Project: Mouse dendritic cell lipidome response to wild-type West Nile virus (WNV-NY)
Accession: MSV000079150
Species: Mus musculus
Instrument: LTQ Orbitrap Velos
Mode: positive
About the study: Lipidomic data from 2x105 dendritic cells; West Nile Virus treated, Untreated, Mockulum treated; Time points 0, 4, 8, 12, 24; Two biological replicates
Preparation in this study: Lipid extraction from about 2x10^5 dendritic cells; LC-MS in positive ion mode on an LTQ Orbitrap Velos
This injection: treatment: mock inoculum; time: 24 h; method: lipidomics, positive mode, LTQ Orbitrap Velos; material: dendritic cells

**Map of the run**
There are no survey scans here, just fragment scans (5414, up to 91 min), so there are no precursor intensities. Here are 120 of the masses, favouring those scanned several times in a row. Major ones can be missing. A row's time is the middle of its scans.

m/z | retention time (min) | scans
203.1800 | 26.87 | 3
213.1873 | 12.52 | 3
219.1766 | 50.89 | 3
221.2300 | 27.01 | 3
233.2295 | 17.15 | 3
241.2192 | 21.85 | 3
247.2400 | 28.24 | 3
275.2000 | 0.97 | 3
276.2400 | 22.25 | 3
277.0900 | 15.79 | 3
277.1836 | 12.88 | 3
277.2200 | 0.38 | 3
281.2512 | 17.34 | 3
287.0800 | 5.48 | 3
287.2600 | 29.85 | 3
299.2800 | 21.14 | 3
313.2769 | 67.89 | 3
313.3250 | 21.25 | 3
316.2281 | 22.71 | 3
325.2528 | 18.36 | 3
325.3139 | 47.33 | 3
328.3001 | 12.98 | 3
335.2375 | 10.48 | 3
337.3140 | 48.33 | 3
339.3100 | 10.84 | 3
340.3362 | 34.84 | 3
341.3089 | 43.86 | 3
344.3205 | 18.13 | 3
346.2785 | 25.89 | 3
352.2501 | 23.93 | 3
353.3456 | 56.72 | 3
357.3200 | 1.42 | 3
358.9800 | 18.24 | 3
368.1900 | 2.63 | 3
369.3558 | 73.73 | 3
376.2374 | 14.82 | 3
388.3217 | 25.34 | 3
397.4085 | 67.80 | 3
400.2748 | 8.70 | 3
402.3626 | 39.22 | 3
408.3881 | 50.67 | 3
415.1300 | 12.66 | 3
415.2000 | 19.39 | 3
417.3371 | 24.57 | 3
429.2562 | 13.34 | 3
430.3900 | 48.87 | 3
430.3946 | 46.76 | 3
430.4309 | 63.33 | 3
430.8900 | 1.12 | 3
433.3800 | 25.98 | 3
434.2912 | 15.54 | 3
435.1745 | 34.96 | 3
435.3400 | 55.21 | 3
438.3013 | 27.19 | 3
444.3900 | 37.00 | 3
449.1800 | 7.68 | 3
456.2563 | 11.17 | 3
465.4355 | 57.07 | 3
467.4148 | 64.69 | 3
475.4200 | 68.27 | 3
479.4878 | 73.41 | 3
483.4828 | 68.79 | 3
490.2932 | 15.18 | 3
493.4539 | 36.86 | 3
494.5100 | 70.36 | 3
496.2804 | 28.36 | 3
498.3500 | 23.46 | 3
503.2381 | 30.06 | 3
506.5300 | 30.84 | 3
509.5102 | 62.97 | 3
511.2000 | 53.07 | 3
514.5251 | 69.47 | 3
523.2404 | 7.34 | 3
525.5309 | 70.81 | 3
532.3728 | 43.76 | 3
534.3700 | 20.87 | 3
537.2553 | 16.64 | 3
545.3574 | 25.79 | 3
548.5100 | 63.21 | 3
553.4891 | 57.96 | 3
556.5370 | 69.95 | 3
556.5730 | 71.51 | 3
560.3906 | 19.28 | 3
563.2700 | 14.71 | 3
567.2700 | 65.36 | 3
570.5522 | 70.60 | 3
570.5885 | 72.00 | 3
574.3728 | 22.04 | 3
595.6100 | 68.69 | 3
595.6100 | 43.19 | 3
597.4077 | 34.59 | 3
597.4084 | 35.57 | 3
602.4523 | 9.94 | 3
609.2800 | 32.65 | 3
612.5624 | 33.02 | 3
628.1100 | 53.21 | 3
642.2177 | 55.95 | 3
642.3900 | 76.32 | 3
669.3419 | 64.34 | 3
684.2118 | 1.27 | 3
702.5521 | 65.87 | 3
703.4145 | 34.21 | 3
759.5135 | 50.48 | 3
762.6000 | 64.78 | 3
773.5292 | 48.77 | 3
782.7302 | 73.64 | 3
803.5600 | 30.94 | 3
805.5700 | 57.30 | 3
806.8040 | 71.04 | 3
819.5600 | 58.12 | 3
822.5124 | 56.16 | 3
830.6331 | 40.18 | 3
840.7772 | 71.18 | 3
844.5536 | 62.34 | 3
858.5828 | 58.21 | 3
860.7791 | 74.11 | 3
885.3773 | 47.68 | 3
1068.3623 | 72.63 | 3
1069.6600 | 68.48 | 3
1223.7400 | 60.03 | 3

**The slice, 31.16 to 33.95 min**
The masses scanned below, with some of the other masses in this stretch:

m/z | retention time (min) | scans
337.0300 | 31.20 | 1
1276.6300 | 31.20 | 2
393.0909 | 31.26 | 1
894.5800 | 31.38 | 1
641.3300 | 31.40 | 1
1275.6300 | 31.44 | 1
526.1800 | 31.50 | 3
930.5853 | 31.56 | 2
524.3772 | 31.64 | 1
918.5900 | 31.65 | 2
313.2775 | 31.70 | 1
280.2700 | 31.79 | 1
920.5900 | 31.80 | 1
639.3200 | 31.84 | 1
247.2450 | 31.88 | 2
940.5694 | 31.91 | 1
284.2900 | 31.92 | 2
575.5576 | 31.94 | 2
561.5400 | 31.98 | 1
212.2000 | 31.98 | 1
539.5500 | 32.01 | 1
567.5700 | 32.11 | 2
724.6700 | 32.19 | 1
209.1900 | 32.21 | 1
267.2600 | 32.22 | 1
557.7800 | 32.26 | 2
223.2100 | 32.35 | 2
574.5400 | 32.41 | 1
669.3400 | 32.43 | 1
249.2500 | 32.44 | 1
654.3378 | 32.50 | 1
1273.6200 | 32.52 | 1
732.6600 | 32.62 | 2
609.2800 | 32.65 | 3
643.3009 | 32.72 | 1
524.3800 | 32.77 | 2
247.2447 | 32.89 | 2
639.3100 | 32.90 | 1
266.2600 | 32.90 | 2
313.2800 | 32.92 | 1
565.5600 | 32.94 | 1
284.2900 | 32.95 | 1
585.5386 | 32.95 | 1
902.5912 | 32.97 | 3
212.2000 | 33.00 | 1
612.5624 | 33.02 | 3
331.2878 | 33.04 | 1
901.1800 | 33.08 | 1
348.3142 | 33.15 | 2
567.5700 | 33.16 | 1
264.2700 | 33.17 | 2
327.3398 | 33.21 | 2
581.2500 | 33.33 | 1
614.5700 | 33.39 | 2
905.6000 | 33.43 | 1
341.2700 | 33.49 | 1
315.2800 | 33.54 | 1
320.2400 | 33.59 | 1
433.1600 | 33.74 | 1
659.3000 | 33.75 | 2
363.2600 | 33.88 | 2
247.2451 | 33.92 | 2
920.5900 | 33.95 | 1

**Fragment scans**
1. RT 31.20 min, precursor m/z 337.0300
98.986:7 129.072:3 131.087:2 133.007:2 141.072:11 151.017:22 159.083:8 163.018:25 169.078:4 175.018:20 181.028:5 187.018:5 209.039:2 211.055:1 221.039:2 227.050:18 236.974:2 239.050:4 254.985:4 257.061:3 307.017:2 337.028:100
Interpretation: Small ions: 131.087 C10H11+, 129.072 C10H9+. Formula: undetermined. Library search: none.

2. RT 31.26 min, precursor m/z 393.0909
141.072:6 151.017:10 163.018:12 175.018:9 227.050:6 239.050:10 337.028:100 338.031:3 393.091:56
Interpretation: Precursor loses C4H8 to 337.028. Small ions: 141.072 C11H9+. Formula: undetermined. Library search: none.

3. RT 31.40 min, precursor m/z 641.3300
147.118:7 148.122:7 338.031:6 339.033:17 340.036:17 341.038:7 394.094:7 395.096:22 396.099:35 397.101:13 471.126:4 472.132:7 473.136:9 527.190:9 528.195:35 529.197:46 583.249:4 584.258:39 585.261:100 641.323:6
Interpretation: Small ions: 147.118 C11H15+. Ranked ion formulas (unconfirmed): C39H49N2O2S2+ 0.14. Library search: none.

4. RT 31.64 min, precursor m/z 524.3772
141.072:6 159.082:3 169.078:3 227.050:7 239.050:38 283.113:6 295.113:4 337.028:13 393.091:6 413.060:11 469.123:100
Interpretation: Ion formula C26H55NO7P+; adduct and structure open. Much of the strong signal is not assigned to this ion.

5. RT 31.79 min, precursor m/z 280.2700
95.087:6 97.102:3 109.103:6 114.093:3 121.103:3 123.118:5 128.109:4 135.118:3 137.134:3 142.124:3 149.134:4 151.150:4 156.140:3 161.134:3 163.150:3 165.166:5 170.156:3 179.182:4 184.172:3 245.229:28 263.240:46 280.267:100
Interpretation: Formula: undetermined. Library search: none.

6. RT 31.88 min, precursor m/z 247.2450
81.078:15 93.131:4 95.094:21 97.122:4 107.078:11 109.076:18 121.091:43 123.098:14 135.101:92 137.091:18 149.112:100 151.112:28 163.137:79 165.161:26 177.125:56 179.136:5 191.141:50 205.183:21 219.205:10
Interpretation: Ion formula C18H31+; adduct and structure open. This scan alone may not settle the call. Much of the strong signal is not assigned to this ion.

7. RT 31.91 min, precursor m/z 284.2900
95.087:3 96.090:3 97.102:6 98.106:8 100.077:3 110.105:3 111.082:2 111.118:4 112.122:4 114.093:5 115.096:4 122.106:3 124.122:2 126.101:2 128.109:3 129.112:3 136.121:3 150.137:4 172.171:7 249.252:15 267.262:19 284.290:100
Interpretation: Formula: undetermined. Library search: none.

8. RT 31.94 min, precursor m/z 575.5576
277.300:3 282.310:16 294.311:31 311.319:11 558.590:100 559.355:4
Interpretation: Ion formula C37H71N2O2+; adduct and structure open. This scan alone may not settle the call. Much of the strong signal is not assigned to this ion.

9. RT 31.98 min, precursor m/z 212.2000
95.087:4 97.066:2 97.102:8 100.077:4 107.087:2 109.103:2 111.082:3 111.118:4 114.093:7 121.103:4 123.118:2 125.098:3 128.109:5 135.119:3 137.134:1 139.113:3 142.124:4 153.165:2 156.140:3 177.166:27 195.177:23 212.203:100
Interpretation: Likely formula C13H25NO ([M+H]+, ion C13H26NO+). Confidence 0.86.
Fragment ions: 212.203 C13H26NO+ (precursor) | 195.177 C13H23O+ (NH3 lost) | 177.166 C13H21+ (H2O + NH3 lost) | 156.140 C9H18NO+ (C4H8 lost) | 153.165 C11H21+ (C2H5NO lost) | 142.124 C8H16NO+ (C5H10 lost) | 139.113 C9H15O+ (C4H11N lost) | 137.134 C10H17+ (C3H9NO lost) | 135.119 C10H15+ | 128.109 C7H14NO+ (C6H12 lost) | 125.098 C8H13O+ (C5H13N lost) | 123.118 C9H15+ (C4H11NO lost) | 114.093 C6H12NO+ (C7H14 lost) | 111.118 C8H15+ | 111.082 C7H11O+ | 109.103 C8H13+ | 107.087 C8H11+ | 100.077 C5H10NO+ | 97.102 C7H13+ | 97.066 C6H9O+ | 95.087 C7H11+

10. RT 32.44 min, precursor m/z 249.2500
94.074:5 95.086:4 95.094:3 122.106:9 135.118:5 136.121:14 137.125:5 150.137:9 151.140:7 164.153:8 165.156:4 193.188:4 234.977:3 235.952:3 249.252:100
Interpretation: Precursor loses C4H8 to 193.188. Formula: undetermined. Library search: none.

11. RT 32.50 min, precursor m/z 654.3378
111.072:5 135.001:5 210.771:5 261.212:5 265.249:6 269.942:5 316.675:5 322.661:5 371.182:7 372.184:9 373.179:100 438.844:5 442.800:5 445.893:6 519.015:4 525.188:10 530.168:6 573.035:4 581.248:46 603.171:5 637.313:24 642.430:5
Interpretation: Tentative composition C33H54NO8P2+. The call may need more than this one scan.

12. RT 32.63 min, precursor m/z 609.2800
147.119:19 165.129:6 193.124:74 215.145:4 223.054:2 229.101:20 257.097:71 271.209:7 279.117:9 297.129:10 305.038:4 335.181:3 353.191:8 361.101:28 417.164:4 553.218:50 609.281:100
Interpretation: Precursor loses C4H8 to 553.218. Small ions: 165.129 C11H17O+, 147.119 C11H15+. Formula: undetermined. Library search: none.

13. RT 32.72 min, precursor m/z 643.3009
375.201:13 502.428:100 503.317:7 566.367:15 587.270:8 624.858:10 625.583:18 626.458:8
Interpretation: Tentative composition C33H50NaO7P2+. Another ion of the same compound would help confirm this.

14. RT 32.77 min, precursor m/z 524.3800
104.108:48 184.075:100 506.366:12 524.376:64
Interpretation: Ranked ion formulas (unconfirmed): C33H50NO4+ 0.58; C30H54NO4S+ 0.13. Top candidate: [M+H]+ of C33H49NO4. Under C33H50NO4+: fragments: 506.366 C33H48NO3+, 104.108 C5H14NO+. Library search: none.

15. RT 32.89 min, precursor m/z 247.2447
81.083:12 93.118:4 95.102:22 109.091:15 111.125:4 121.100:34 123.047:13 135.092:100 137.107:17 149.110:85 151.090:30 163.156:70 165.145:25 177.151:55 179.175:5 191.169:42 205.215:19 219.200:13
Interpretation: Ion formula C18H31+; adduct and structure open. This scan alone may not settle the call. Much of the strong signal is not assigned to this ion.

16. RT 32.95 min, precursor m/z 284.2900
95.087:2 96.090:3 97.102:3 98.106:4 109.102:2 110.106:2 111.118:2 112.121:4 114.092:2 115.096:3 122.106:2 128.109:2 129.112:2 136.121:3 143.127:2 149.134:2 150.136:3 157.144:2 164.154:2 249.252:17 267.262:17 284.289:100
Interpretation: Formula: undetermined. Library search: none.

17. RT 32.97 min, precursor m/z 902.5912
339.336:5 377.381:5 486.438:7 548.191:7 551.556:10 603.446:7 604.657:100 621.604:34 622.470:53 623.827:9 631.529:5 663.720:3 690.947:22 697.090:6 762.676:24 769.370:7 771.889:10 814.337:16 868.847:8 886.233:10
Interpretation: Tentative composition C47H84NO15+.

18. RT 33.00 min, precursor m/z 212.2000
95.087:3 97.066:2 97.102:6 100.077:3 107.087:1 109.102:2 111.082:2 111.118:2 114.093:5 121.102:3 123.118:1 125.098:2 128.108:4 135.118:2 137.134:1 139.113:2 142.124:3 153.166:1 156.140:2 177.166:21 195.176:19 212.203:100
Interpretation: Likely formula C13H25NO ([M+H]+, ion C13H26NO+). Confidence 0.86.
Fragment ions: 212.203 C13H26NO+ (precursor) | 195.176 C13H23O+ (NH3 lost) | 177.166 C13H21+ (H2O + NH3 lost) | 156.140 C9H18NO+ (C4H8 lost) | 153.166 C11H21+ (C2H5NO lost) | 142.124 C8H16NO+ (C5H10 lost) | 139.113 C9H15O+ (C4H11N lost) | 137.134 C10H17+ (C3H9NO lost) | 135.118 C10H15+ | 128.108 C7H14NO+ (C6H12 lost) | 125.098 C8H13O+ (C5H13N lost) | 123.118 C9H15+ (C4H11NO lost) | 114.093 C6H12NO+ (C7H14 lost) | 111.118 C8H15+ | 111.082 C7H11O+ | 109.102 C8H13+ | 107.087 C8H11+ | 100.077 C5H10NO+ | 97.102 C7H13+ | 97.066 C6H9O+ | 95.087 C7H11+

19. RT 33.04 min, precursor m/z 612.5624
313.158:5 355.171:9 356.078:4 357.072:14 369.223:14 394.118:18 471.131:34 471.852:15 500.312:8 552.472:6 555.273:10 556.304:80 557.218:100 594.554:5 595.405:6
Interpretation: Tentative composition C37H74NO5+. Much of the strong signal is not assigned to this ion.

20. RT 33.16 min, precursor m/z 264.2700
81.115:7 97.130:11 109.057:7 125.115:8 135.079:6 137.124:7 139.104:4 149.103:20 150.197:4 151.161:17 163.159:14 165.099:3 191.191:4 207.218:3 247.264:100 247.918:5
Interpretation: Tentative composition C18H34N+. Another ion of the same compound would help confirm this. Much of the strong signal is not assigned to this ion.

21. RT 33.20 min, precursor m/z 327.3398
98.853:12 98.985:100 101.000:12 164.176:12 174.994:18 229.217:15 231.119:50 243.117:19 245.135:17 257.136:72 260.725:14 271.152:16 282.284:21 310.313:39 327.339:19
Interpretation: Ion formula C20H43N2O+; adduct and structure open. This scan alone may not settle the call.

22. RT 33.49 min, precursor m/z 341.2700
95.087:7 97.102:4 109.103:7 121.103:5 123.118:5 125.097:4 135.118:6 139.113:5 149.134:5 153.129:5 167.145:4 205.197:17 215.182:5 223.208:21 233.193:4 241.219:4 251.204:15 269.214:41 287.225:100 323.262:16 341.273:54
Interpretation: Ranked ion formulas (unconfirmed): C20H37O4+ 0.90. Top candidate: [M+H]+ of C20H36O4. Under C20H37O4+: fragment formulas: 323.262 C20H35O3+, 287.225 C16H31O4+, 269.214 C16H29O3+, 251.204 C16H27O2+, 223.208 C15H27O+, 205.197 C15H25+, 153.129 C10H17O+, 149.134 C11H17+, 139.113 C9H15O+, 135.118 C10H15+, 123.118 C9H15+, 121.103 C9H13+, 109.103 C8H13+, 95.087 C7H11+. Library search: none.

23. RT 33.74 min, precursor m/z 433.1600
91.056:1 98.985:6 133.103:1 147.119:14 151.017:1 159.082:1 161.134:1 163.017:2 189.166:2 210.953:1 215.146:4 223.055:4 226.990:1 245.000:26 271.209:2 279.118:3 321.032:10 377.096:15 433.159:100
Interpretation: Small ions: 161.134 C12H17+, 147.119 C11H15+. Formula: undetermined. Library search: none.

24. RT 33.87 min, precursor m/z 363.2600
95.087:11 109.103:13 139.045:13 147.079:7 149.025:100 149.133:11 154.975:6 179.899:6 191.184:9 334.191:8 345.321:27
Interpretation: Small ions: 109.103 C8H13+, 95.087 C7H11+. Ranked ion formulas (unconfirmed): C19H39O4S+ 0.16. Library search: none.

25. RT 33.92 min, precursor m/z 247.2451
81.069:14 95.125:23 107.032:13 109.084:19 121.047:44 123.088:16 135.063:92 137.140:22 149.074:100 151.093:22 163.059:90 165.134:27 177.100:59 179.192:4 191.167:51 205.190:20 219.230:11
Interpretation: Ion formula C18H31+; adduct and structure open. This scan alone may not settle the call. Much of the strong signal is not assigned to this ion.

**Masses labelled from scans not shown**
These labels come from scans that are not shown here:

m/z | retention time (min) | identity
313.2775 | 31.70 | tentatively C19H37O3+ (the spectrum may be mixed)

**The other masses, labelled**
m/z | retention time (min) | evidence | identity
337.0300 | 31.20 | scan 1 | unlabelled
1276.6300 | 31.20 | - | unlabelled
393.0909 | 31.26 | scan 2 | unlabelled
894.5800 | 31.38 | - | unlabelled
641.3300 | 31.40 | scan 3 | unlabelled
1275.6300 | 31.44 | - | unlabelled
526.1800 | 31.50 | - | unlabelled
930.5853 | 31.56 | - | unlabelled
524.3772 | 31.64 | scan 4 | probably C26H55NO7P+ (the spectrum may be mixed)
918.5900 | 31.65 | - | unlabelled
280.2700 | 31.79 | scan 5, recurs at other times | unlabelled (perhaps background, or a peak's tail)
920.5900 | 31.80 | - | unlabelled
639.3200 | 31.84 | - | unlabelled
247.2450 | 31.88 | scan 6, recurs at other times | probably C18H31+ (the spectrum may be mixed) (perhaps background, or a peak's tail)
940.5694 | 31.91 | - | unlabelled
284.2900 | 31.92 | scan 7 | unlabelled
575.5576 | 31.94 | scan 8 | probably C37H71N2O2+ (the spectrum may be mixed)
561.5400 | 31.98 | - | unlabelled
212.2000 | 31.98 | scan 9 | probably C13H25NO [M+H]+
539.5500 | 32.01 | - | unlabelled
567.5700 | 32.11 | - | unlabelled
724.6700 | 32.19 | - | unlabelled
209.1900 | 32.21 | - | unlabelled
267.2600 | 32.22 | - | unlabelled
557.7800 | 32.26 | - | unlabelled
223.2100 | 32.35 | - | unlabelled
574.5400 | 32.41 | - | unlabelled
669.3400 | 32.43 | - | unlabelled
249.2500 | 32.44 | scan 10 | unlabelled
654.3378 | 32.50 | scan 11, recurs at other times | tentatively C33H54NO8P2+ (perhaps background, or a peak's tail)
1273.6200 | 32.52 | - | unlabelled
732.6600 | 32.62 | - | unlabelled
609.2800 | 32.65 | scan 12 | unlabelled
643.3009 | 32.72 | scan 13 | tentatively C33H50NaO7P2+
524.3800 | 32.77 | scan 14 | unlabelled
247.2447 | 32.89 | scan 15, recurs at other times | probably C18H31+ (the spectrum may be mixed) (perhaps background, or a peak's tail)
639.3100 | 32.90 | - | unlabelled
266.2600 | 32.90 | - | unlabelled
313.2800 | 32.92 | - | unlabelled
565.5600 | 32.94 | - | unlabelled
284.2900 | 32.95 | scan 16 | unlabelled
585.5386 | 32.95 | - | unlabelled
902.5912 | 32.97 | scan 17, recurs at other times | tentatively C47H84NO15+ (perhaps background, or a peak's tail)
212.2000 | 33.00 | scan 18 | probably C13H25NO [M+H]+
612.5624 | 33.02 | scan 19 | tentatively C37H74NO5+ (the spectrum may be mixed)
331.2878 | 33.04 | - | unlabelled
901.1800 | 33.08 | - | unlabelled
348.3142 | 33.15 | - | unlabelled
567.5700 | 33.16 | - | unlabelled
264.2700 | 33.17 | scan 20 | tentatively C18H34N+ (the spectrum may be mixed)
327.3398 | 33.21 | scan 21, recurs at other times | probably C20H43N2O+ (perhaps background, or a peak's tail)
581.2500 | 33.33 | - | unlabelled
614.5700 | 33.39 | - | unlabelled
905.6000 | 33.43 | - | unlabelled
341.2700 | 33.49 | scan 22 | unlabelled
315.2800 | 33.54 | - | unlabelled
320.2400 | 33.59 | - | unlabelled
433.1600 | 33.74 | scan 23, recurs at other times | unlabelled (perhaps background, or a peak's tail)
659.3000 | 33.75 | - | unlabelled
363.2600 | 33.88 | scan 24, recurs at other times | unlabelled (perhaps background, or a peak's tail)
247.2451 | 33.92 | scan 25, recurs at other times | probably C18H31+ (the spectrum may be mixed) (perhaps background, or a peak's tail)
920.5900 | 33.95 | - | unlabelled